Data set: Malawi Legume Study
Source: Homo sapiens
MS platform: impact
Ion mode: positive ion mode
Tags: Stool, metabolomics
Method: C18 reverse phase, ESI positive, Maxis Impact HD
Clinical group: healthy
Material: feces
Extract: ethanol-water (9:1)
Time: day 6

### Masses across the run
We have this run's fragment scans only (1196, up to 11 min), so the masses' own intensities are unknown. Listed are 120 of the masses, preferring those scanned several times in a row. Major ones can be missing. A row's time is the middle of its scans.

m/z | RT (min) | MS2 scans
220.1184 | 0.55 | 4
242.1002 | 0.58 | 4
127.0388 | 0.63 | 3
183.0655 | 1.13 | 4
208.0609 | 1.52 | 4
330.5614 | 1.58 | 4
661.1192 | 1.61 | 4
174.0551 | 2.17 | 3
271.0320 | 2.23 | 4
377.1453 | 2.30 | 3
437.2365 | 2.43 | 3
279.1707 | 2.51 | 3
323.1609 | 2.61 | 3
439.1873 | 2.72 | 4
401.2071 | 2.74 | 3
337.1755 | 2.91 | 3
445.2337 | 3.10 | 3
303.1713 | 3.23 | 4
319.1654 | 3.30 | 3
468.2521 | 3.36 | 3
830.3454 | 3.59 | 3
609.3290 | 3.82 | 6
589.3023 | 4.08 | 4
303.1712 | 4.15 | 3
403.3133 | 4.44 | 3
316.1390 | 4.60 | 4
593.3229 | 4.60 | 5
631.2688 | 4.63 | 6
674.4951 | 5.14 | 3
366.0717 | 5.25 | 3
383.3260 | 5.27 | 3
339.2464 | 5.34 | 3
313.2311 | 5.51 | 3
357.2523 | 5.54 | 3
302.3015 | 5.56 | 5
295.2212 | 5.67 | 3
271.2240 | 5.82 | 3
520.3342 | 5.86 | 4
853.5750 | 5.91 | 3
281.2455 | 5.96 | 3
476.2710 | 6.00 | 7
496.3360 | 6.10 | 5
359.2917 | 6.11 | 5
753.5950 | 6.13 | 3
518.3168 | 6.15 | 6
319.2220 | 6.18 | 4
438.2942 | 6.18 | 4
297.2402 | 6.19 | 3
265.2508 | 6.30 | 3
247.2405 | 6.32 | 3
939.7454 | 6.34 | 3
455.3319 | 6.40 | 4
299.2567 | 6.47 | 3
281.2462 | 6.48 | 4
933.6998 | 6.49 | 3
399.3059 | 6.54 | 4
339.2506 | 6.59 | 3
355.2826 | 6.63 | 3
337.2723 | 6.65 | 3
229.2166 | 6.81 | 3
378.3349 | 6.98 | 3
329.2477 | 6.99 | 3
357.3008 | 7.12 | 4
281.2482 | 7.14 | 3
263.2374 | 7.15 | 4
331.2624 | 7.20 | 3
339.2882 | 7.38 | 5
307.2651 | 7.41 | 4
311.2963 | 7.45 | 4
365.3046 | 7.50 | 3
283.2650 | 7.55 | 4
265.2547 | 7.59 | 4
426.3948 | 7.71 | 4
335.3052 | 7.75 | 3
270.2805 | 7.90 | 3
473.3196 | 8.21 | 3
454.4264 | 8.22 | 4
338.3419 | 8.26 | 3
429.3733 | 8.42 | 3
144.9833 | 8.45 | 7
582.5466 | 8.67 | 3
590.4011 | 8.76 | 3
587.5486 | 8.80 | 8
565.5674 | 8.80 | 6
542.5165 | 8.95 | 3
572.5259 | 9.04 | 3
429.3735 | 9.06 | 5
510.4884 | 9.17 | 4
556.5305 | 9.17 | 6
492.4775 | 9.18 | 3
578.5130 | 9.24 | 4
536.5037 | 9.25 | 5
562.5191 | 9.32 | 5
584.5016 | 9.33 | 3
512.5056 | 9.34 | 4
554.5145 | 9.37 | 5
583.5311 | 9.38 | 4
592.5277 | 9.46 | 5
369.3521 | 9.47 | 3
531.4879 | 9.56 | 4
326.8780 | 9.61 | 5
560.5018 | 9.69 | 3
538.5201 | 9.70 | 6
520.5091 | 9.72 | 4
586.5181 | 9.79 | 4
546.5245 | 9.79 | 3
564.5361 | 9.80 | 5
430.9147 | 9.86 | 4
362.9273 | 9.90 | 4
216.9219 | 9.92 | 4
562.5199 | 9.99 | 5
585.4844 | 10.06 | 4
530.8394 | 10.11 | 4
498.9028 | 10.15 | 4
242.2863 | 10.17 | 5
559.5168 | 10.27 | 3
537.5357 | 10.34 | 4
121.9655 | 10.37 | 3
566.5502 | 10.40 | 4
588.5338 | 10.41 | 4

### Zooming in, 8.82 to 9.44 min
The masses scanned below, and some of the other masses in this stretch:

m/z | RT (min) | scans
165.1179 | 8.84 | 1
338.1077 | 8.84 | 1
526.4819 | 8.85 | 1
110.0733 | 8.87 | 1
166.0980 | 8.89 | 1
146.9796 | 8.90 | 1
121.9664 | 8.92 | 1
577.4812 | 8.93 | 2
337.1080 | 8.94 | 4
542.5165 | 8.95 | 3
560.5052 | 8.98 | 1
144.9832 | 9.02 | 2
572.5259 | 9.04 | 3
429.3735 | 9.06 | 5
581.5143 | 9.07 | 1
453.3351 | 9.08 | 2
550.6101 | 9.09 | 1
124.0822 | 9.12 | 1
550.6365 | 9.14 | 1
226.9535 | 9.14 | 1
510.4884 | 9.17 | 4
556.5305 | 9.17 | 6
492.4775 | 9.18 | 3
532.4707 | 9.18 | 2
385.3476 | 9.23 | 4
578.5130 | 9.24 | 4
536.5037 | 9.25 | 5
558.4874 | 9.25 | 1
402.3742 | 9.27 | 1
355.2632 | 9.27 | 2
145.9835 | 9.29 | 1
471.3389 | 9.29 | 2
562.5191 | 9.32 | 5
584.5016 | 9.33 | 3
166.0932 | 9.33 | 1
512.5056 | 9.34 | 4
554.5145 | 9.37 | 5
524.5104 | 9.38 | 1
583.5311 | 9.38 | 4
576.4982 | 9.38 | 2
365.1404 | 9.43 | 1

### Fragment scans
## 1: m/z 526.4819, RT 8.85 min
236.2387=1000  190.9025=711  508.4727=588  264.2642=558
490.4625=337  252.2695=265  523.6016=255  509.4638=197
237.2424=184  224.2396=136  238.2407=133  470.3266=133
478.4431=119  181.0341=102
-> Best ion formula, uncertain: C32H64NO4+. Some main peaks are unassigned, so the spectrum may be mixed.

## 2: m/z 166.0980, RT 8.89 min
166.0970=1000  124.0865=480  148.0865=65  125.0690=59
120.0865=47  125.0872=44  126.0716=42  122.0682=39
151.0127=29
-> Best ion formula, uncertain: C8H12N3O+. A better scan would help confirm this.
Peak assignments:
  166.0970: precursor
  148.0865: C8H10N3+ (loss of H2O)
  124.0865: C6H10N3+ (loss of C2H2O)

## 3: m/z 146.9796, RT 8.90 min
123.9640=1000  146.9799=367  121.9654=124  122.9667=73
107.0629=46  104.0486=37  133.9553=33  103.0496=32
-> Likely inorganic or metal-containing ion.

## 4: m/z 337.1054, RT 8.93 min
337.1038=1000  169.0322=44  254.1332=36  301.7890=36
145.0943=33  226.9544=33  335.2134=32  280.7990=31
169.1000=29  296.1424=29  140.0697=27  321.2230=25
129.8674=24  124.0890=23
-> Best ion formula, uncertain: C18H18NaO5+. A better scan would help confirm this.

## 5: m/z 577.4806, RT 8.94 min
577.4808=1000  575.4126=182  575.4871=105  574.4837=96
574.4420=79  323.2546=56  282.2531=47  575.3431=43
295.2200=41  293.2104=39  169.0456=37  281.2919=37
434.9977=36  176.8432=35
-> Best ion formula, uncertain: C36H65O5+. A better scan would help confirm this.

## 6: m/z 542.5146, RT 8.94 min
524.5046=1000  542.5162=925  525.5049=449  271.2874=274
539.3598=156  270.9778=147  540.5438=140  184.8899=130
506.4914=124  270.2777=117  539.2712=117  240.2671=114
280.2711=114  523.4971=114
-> Best ion formula, uncertain: C33H68NO4+.
Peak assignments:
  542.5162: precursor
  524.5046: C33H66NO3+ (loss of H2O)
  506.4914: C33H64NO2+ (loss of 2 H2O)
  270.2777: C17H36NO+
  240.2671: C16H34N+

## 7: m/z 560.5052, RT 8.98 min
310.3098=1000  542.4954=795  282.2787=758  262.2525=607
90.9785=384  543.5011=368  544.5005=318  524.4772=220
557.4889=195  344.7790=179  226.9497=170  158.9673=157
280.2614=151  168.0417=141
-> Best ion formula, uncertain: C36H66NO3+.
Peak assignments:
  542.4954: C36H64NO2+ (loss of H2O)
  310.3098: C20H40NO+
  282.2787: C18H36NO+
  280.2614: C18H34NO+
  262.2525: C18H32N+

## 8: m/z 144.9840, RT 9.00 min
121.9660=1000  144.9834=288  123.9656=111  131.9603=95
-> Best ion formula, uncertain: C5H2N2NaS+. A better scan would help confirm this. Some main peaks are unassigned, so the spectrum may be mixed.

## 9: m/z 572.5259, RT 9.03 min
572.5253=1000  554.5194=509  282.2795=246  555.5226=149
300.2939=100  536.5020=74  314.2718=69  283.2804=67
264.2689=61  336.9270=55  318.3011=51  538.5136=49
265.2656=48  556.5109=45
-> The ion is C34H70NO5+. A better scan would help confirm this.

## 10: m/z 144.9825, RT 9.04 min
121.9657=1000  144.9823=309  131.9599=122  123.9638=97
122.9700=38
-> Likely inorganic or metal-containing ion.

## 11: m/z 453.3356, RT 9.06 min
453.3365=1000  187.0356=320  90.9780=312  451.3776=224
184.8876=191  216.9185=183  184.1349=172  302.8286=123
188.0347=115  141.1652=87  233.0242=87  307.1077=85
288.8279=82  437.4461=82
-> Best ion formula, uncertain: C30H45O3+. A better scan would help confirm this. Some main peaks are unassigned, so the spectrum may be mixed.

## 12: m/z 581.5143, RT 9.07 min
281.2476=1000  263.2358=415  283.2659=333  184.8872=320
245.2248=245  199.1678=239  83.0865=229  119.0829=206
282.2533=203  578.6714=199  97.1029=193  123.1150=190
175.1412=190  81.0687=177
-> Best ion formula, uncertain: C36H69O5+. Some main peaks are unassigned, so the spectrum may be mixed.

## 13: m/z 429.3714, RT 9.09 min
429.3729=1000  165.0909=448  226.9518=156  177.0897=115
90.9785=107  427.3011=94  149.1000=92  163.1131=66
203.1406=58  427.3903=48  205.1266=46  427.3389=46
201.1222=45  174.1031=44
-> Best ion formula, uncertain: C29H49O2+.

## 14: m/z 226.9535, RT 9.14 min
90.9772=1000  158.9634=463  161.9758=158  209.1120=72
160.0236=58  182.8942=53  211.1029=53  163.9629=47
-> Likely salt cluster ion.

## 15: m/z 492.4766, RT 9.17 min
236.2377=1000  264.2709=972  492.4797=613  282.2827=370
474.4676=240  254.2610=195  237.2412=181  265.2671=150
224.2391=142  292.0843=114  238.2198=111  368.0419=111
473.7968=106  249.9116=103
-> The ion is C32H62NO2+.

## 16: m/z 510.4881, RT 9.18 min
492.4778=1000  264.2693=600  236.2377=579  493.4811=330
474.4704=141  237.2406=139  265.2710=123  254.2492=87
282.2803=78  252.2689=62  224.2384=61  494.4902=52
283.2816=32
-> ceramide; Cer 32:1;O2; C32H63NO3; [M+H]+. Sum composition; the individual chains are not resolved.
Peak assignments:
  492.4778: C32H62NO2+ (loss of H2O)
  474.4704: C32H60NO+ (loss of 2 H2O)
  282.2803: C18H36NO+
  264.2693: C18H34N+
  254.2492: C16H32NO+
  252.2689: C17H34N+
  236.2377: C16H30N+
  224.2384: C15H30N+

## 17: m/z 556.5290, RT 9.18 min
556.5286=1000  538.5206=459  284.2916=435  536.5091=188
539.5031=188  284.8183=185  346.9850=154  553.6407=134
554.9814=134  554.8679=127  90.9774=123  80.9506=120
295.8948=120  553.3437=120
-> Best ion formula, uncertain: C34H70NO4+. Some main peaks are unassigned, so the spectrum may be mixed.

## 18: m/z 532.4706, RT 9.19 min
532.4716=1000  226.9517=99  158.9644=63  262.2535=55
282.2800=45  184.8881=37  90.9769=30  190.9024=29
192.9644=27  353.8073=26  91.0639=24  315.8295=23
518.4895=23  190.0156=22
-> Comes out with scan 16, and the two masses fit one molecule, C32H63NO3, as [M+H]+ there and [M+Na]+ here. So this ion is probably C32H63NNaO3+.

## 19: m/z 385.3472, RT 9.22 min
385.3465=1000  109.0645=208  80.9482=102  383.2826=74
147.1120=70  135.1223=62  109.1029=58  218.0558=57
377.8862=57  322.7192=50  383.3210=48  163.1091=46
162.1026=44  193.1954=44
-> Best ion formula, uncertain: C27H45O+.

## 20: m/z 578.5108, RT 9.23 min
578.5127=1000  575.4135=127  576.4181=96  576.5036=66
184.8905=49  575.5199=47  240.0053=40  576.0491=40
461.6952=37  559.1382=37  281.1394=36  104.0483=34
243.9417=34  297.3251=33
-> The ion is C34H69NNaO4+. This ion alone may not settle the call.

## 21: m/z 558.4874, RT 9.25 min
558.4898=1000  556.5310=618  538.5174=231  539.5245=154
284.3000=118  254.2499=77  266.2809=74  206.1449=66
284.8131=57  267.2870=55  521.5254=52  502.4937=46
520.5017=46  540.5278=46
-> The ion is C34H65NNaO3+. This ion alone may not settle the call.

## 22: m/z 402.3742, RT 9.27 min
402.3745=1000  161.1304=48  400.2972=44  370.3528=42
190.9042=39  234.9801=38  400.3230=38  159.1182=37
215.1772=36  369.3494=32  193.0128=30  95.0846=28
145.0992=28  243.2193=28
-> Best ion formula, uncertain: C27H48NO+. A better scan would help confirm this.

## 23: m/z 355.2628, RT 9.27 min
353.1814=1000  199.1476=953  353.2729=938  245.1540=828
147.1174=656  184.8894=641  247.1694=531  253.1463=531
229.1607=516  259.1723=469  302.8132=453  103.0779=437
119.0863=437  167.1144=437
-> Best ion formula, uncertain: C24H35O2+. A better scan would help confirm this.

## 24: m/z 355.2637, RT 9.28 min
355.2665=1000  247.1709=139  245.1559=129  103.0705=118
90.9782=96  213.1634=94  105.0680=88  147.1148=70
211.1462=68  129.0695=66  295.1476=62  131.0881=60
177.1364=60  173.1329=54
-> Low-mass fragments fit 173.1329 C13H17+, 129.0695 C10H9+.

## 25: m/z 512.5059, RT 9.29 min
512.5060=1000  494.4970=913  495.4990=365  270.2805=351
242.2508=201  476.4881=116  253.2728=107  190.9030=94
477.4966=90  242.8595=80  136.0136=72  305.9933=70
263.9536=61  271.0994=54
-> C32H66NO3+; most likely C32H65NO3 as [M+H]+. No structure assigned.
Peak assignments:
  512.5060: precursor
  494.4970: C32H64NO2+ (loss of H2O)
  270.2805: C17H36NO+

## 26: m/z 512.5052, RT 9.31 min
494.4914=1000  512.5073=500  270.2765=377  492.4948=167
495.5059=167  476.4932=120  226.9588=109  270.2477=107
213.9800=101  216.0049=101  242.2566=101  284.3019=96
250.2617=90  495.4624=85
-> The ion is C32H66NO3+.

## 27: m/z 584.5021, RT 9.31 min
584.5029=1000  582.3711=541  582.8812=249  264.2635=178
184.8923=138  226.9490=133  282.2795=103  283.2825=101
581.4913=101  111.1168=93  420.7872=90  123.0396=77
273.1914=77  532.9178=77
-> The ion is C36H67NNaO3+. This ion alone may not settle the call.

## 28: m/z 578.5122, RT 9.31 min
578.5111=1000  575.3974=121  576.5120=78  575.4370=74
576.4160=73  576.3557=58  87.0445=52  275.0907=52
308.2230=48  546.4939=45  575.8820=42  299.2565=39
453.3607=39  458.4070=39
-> The ion is C34H69NNaO4+. This ion alone may not settle the call.

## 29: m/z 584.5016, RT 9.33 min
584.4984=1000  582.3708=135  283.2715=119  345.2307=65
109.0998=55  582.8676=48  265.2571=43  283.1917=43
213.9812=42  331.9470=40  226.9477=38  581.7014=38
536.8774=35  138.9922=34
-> The ion is C36H67NNaO3+. This ion alone may not settle the call.

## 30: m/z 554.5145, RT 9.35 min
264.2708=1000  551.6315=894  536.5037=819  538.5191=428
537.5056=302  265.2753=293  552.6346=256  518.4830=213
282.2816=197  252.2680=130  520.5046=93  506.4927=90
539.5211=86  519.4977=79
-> The ion is C34H68NO4+. A better scan would help confirm this.

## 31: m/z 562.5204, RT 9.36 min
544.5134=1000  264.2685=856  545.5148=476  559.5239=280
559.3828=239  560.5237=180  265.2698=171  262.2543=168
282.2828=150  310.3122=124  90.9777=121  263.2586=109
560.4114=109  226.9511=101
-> The ion is C36H68NO3+.

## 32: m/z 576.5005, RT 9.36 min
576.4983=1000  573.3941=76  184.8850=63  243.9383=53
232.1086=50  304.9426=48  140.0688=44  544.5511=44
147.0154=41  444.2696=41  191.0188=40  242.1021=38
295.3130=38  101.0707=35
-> The ion is C34H67NNaO4+. This ion alone may not settle the call.

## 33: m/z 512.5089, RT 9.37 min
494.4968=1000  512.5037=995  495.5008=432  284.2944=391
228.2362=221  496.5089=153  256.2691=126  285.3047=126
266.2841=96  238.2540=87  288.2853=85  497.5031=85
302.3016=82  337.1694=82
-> Losses from the precursor: H2O to 494.4968.

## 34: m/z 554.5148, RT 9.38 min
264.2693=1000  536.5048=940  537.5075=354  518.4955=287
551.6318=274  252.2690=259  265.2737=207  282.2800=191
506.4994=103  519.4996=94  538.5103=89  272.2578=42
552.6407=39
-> Tentatively the lipid Cer 34:1;O3 (C34H67NO4, [M+H]+).
Peak assignments:
  536.5048: C34H66NO3+ (loss of H2O)
  518.4955: C34H64NO2+ (loss of 2 H2O)
  282.2800: C18H36NO+
  272.2578: C16H34NO2+
  264.2693: C18H34N+
  252.2690: C17H34N+

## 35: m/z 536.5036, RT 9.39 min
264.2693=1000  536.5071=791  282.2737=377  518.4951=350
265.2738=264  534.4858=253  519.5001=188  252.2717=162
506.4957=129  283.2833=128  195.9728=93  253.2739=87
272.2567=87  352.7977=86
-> Likely the lipid Cer 34:2;O2 (C34H65NO3, [M+H]+).
Peak assignments:
  536.5071: precursor
  518.4951: C34H64NO2+ (loss of H2O)
  506.4957: C33H64NO2+ (loss of CH2O)
  272.2567: C16H34NO2+
  264.2693: C18H34N+

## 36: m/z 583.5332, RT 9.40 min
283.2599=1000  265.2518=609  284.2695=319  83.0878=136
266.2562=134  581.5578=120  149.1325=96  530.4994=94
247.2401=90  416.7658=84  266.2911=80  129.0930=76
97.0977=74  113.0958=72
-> Best ion formula, uncertain: C36H71O5+.

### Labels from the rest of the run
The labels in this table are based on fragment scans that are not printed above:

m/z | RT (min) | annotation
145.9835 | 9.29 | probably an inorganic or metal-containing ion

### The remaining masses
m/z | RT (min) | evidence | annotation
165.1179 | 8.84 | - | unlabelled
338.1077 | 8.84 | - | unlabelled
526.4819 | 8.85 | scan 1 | tentatively C32H64NO4+ (the spectrum may be mixed)
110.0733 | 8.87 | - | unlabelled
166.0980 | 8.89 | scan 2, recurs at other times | tentatively C8H12N3O+ (perhaps background, or a peak's tail)
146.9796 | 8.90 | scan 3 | probably an inorganic or metal-containing ion
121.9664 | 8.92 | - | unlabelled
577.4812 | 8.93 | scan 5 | tentatively C36H65O5+
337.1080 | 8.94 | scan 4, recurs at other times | tentatively C18H18NaO5+ (perhaps background, or a peak's tail)
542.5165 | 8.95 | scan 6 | tentatively C33H68NO4+
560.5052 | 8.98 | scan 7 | tentatively C36H66NO3+
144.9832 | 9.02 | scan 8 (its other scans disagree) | tentatively C5H2N2NaS+ (the spectrum may be mixed)
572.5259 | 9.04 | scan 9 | probably C34H70NO5+
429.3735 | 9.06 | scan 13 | tentatively C29H49O2+
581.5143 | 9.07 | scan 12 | tentatively C36H69O5+ (the spectrum may be mixed)
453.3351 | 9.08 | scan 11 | tentatively C30H45O3+ (the spectrum may be mixed)
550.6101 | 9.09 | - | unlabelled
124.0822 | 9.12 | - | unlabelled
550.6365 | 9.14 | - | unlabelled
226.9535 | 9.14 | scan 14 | probably a salt cluster ion
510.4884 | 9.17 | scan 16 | Cer 32:1;O2, C32H63NO3 [M+H]+
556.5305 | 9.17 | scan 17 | tentatively C34H70NO4+ (the spectrum may be mixed)
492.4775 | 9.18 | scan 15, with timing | probably [M+H-H2O]+ of the molecule that gives 510.4884 (Cer 32:1;O2)
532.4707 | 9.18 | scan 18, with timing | probably [M+Na]+ of the molecule that gives 510.4884 (Cer 32:1;O2)
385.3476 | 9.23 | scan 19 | tentatively C27H45O+
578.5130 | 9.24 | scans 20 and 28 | probably C34H69NNaO4+
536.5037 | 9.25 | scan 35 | likely Cer 34:2;O2, C34H65NO3 [M+H]+
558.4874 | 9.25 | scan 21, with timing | probably [M+Na]+ of the molecule that gives 536.5037 (likely Cer 34:2;O2)
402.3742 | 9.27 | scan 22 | tentatively C27H48NO+
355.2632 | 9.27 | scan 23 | tentatively C24H35O2+
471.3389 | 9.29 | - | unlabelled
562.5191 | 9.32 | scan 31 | probably C36H68NO3+
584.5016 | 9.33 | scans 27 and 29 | probably C36H67NNaO3+
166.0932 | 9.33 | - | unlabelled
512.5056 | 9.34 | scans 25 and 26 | probably C32H65NO3 [M+H]+
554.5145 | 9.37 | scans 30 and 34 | tentatively Cer 34:1;O3, C34H67NO4 [M+H]+
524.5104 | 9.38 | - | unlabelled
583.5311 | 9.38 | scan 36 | tentatively C36H71O5+
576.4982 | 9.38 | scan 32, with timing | probably [M+Na]+ of the molecule that gives 554.5145 (tentatively Cer 34:1;O3)
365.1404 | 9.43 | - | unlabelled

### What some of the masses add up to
- At 9.17 min, 3 masses probably come from one molecule, Cer 32:1;O2 (C32H63NO3): 510.4884 [M+H]+, 532.4707 [M+Na]+ and 492.4775 [M+H-H2O]+.
- At 9.25 min, 2 masses probably come from one molecule, likely Cer 34:2;O2 (C34H65NO3): 536.5037 [M+H]+ and 558.4874 [M+Na]+.
- At 9.37 min, 2 masses probably come from one molecule, tentatively Cer 34:1;O3 (C34H67NO4): 554.5145 [M+H]+ and 576.4982 [M+Na]+.